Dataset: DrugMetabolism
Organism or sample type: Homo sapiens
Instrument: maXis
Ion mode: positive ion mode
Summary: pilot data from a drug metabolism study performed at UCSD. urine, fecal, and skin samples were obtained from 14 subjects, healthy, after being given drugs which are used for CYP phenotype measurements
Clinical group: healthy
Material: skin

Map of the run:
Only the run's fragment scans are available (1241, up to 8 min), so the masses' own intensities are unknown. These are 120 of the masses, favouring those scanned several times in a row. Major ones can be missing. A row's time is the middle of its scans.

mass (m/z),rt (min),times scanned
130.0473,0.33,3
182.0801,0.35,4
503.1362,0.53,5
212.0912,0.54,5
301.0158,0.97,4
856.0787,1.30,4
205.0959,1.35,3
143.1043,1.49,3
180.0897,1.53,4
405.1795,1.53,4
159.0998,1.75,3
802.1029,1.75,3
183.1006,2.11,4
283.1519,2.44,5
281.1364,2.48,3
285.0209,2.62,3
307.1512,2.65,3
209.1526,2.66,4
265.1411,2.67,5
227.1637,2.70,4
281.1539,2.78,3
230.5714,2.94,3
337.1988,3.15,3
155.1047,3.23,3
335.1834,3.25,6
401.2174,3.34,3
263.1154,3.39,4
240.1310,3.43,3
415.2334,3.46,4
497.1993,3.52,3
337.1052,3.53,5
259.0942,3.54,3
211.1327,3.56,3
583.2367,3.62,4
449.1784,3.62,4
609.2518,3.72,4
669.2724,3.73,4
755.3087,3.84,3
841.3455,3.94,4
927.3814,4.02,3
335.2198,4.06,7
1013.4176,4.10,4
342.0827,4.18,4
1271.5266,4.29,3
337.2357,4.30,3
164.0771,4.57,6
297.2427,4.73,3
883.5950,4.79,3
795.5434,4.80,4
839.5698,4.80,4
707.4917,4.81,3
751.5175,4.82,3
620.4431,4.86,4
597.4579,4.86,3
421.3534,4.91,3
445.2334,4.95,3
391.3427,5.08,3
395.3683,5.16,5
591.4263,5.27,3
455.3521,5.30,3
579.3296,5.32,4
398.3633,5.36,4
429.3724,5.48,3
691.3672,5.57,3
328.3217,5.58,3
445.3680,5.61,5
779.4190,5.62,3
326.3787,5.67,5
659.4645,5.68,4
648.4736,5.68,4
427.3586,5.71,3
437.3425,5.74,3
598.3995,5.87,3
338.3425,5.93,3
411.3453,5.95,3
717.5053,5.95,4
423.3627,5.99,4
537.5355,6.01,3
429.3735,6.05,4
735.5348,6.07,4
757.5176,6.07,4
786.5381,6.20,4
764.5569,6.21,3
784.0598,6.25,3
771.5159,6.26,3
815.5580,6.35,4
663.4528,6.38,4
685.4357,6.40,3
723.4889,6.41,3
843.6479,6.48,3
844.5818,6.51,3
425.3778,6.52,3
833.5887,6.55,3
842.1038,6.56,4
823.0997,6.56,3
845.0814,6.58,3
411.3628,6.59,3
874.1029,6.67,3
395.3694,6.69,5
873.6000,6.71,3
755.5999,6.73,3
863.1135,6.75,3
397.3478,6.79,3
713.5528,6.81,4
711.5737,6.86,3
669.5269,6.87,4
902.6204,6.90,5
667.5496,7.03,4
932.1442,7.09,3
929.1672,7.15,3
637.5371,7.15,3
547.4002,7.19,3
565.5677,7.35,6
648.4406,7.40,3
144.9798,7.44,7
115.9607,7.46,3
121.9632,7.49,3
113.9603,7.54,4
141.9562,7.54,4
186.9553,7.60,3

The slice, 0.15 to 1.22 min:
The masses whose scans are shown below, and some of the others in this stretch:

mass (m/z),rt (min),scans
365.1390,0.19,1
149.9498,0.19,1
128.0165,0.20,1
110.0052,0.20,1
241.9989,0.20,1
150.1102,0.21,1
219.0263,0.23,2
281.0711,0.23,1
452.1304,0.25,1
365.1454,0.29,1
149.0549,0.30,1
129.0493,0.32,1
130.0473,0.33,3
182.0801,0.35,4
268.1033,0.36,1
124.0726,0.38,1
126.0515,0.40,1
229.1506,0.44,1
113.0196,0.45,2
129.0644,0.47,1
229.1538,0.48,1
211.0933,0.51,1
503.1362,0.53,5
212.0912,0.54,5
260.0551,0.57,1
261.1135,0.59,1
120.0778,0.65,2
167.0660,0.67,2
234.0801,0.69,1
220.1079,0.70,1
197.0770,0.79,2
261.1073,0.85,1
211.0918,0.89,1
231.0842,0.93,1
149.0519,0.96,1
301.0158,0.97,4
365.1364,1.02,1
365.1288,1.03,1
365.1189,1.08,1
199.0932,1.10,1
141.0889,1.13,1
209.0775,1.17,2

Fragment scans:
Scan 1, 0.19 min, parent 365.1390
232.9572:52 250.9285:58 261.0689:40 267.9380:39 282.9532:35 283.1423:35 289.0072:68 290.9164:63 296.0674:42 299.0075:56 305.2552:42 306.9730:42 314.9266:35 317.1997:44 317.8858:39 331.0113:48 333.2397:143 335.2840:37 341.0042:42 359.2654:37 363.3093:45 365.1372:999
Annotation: Tentative composition C20H22NaO5+. This ion alone may not settle the call.

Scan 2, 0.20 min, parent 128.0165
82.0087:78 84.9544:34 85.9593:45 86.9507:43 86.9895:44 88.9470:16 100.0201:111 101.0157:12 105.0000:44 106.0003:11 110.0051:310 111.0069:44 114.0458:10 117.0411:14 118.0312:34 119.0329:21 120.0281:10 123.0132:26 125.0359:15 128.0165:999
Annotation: Tentatively Pyrithione, On1ccccc1=S (C5H5NOS, [M+H]+). Likely class: Pyridines and derivatives.
Assigned peaks:
- 128.0165 precursor
- 110.0051 C5H4NS+ (loss of H2O)
- 100.0201 C4H6NS+ (loss of CO)
- 86.9895 C3H3OS+ (loss of C2H3N)
Possible structures for C5H5NOS [M+H]+ (probability):
- 0.65 Pyrithione, On1ccccc1=S
- 0.35 not listed

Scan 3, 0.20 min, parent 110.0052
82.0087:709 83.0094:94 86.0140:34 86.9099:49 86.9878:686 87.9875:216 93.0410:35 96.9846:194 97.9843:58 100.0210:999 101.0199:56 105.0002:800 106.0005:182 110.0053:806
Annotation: Elutes with scan 2, and the two masses fit one molecule, C5H5NOS, as [M+H]+ there and [M+H-H2O]+ here. So this ion is probably C5H4NS+.

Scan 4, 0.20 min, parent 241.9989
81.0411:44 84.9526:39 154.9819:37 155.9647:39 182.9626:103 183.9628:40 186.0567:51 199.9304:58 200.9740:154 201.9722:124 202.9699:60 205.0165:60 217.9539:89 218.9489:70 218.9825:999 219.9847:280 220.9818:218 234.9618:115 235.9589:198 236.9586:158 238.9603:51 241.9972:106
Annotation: Likely inorganic or metal-containing ion.

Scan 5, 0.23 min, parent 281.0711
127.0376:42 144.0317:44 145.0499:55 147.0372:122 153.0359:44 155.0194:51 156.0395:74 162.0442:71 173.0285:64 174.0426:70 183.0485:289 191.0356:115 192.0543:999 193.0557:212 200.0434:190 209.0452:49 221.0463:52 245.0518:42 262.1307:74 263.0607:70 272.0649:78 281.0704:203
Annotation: Reads as calcium adduct ion (CaC12H17O5+).

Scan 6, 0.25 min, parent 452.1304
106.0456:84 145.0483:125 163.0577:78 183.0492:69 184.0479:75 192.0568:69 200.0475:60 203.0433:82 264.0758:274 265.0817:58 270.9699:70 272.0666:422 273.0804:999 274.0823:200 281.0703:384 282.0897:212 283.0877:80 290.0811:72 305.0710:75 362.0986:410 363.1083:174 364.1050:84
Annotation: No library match. Tentative formulas, best first: C20H26N3O5S2+, score 0.15. Mass differences fit C6H12O6 to 272.0666.

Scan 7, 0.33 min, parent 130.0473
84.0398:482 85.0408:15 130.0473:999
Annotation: Ion formula C3H9NNaO3+; adduct and structure open. A better scan would help confirm this.

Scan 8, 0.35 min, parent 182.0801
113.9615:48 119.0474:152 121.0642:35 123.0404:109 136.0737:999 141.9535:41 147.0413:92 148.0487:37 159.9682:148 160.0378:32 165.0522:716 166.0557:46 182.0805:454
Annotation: Tyrosine, NC(Cc1ccc(O)cc1)C(=O)O; C9H11NO3, [M+H]+. No standard was run. A better scan would help confirm this.
Assigned peaks:
- 182.0805 precursor
- 165.0522 C9H9O3+ (loss of NH3)
- 136.0737 C8H10NO+ tyrosine immonium
- 119.0474 C8H7O+ (loss of CH5NO2)
Possible structures for C9H11NO3 [M+H]+ (probability):
- 0.91 Tyrosine, NC(Cc1ccc(O)cc1)C(=O)O
- 0.09 not listed

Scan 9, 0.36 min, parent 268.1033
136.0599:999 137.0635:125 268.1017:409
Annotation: [M+H]+ of C10H13N5O4, probably Adenosine, Nc1ncnc2c1ncn2C1OC(CO)C(O)C1O.
Possible structures for C10H13N5O4 [M+H]+ (probability):
- 0.77 Adenosine, Nc1ncnc2c1ncn2C1OC(CO)C(O)C1O
- 0.23 not listed

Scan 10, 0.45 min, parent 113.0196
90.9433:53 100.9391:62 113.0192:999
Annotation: Likely inorganic or metal-containing ion. A better scan would help confirm this.

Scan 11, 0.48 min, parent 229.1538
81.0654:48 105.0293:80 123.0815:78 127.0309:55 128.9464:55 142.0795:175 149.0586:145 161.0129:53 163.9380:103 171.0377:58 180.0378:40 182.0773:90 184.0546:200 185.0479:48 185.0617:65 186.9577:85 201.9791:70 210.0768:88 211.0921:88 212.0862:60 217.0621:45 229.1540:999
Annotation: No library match. Formula: undetermined. By mass alone: 123.0815 C8H11O+.

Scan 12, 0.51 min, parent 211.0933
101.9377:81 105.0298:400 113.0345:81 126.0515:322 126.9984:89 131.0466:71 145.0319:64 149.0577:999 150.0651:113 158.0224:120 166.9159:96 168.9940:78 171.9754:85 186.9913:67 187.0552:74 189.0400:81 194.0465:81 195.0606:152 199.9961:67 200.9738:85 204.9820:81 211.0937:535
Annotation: Tentative composition C9H16NaO4+. A better scan would help confirm this.
Assigned peaks:
- 211.0937 precursor
- 195.0606 C8H12NaO4+ (loss of CH4)
- 126.9984 C3H4NaO4+ (loss of C6H12)
- 105.0298 C5H6NaO+

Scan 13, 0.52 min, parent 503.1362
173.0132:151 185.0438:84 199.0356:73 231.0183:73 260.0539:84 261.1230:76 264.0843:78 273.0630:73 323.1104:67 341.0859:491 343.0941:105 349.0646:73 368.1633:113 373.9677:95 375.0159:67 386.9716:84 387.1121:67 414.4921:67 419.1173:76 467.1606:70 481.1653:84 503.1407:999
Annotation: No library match. Formula: undetermined. Mass differences fit HCl to 467.1606, C6H10O5 to 341.0859.

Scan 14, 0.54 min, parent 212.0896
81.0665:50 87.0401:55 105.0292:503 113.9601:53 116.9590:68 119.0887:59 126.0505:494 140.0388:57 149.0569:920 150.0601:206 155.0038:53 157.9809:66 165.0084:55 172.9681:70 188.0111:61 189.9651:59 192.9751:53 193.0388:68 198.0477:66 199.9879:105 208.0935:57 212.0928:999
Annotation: Tentative composition C10H14NO4+. A better scan would help confirm this. Much of the strong signal is not assigned to this ion.

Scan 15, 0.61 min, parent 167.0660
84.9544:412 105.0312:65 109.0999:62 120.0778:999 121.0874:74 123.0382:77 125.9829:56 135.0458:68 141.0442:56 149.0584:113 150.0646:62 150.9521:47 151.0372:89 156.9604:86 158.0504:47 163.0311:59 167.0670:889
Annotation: Tentative composition C4H11N2O5+. This ion alone may not settle the call.

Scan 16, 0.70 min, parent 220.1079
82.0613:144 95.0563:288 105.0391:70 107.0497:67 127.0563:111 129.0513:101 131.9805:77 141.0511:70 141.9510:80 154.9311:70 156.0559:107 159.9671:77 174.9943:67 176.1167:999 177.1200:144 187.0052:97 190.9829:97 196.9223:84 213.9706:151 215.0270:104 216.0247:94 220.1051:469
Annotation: Tentative composition C11H14N3O2+. The call may need more than this one scan.
Assigned peaks:
- 220.1051 precursor
- 176.1167 C10H14N3+ (loss of CO2)
- 156.0559 C9H6N3+
- 107.0497 C7H7O+

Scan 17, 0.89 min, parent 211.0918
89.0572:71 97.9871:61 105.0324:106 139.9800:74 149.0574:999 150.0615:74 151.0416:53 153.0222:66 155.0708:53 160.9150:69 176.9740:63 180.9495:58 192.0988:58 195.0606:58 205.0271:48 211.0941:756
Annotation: Tentative composition C9H16NaO4+. A better scan would help confirm this.
Assigned peaks:
- 211.0941 precursor
- 195.0606 C8H12NaO4+ (loss of CH4)
- 155.0708 C8H11O3+
- 105.0324 C7H5O+

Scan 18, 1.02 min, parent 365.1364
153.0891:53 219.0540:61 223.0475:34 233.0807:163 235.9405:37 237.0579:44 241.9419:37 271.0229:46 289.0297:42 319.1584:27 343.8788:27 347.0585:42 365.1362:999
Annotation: Tentative composition C20H22NaO5+. This ion alone may not settle the call.

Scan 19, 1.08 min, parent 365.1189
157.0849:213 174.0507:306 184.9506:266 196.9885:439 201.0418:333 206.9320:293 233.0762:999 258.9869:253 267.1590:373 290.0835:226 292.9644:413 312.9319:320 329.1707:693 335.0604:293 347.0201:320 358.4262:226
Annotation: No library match. Formula: undetermined. Mass differences fit C2H5NO2 to 290.0835, C5H8O4 to 233.0762.

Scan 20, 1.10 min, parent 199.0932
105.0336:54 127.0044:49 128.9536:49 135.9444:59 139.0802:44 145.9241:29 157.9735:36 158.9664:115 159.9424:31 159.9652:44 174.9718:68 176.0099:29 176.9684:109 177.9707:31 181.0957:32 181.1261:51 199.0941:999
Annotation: Tentative composition C8H16NaO4+. This ion alone may not settle the call.

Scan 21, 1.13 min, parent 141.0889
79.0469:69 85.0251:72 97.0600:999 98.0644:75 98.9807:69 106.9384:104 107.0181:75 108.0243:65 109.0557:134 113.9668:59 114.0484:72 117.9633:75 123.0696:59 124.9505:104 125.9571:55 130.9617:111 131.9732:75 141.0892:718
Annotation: Tentative composition C6H14NaO2+. A better scan would help confirm this. Much of the strong signal is not assigned to this ion.

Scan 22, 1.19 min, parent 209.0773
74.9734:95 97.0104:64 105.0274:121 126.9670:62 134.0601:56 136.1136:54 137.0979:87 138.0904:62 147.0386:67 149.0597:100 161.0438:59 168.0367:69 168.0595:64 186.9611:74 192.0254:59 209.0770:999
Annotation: Tentative composition C9H14NaO4+. A better scan would help confirm this.

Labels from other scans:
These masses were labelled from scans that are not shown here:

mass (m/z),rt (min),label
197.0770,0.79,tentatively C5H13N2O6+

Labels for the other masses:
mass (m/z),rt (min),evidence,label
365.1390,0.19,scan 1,tentatively C20H22NaO5+
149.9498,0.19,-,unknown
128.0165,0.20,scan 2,"tentatively Pyrithione, C5H5NOS [M+H]+"
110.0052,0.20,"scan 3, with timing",probably [M+H-H2O]+ of the molecule that gives 128.0165 (tentatively Pyrithione)
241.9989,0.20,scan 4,probably an inorganic or metal-containing ion
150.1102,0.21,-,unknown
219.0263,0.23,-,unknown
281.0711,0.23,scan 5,probably a calcium adduct ion
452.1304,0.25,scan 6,unknown
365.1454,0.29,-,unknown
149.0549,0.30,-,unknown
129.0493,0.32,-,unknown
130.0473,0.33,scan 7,probably C3H9NNaO3+
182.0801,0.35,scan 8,"likely Tyrosine, C9H11NO3 [M+H]+"
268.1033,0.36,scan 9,"likely Adenosine, C10H13N5O4 [M+H]+"
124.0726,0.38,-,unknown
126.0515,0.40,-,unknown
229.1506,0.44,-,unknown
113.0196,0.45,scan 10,probably an inorganic or metal-containing ion
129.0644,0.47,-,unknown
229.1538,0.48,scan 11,unknown
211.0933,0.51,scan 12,tentatively C9H16NaO4+
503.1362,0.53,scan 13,unknown
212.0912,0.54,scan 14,tentatively C10H14NO4+ (the spectrum may be mixed)
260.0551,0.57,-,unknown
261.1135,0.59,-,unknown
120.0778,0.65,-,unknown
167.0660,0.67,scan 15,tentatively C4H11N2O5+
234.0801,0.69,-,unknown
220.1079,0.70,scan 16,tentatively C11H14N3O2+
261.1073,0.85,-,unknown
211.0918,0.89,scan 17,tentatively C9H16NaO4+
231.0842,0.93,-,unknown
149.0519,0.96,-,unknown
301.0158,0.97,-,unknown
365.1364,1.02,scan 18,tentatively C20H22NaO5+
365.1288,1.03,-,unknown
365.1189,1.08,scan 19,unknown
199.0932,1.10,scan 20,tentatively C8H16NaO4+
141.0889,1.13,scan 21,tentatively C6H14NaO2+ (the spectrum may be mixed)
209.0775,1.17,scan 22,tentatively C9H14NaO4+

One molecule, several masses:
- At 0.20 min, 2 masses probably come from one molecule, tentatively Pyrithione (C5H5NOS): 128.0165 [M+H]+ and 110.0052 [M+H-H2O]+.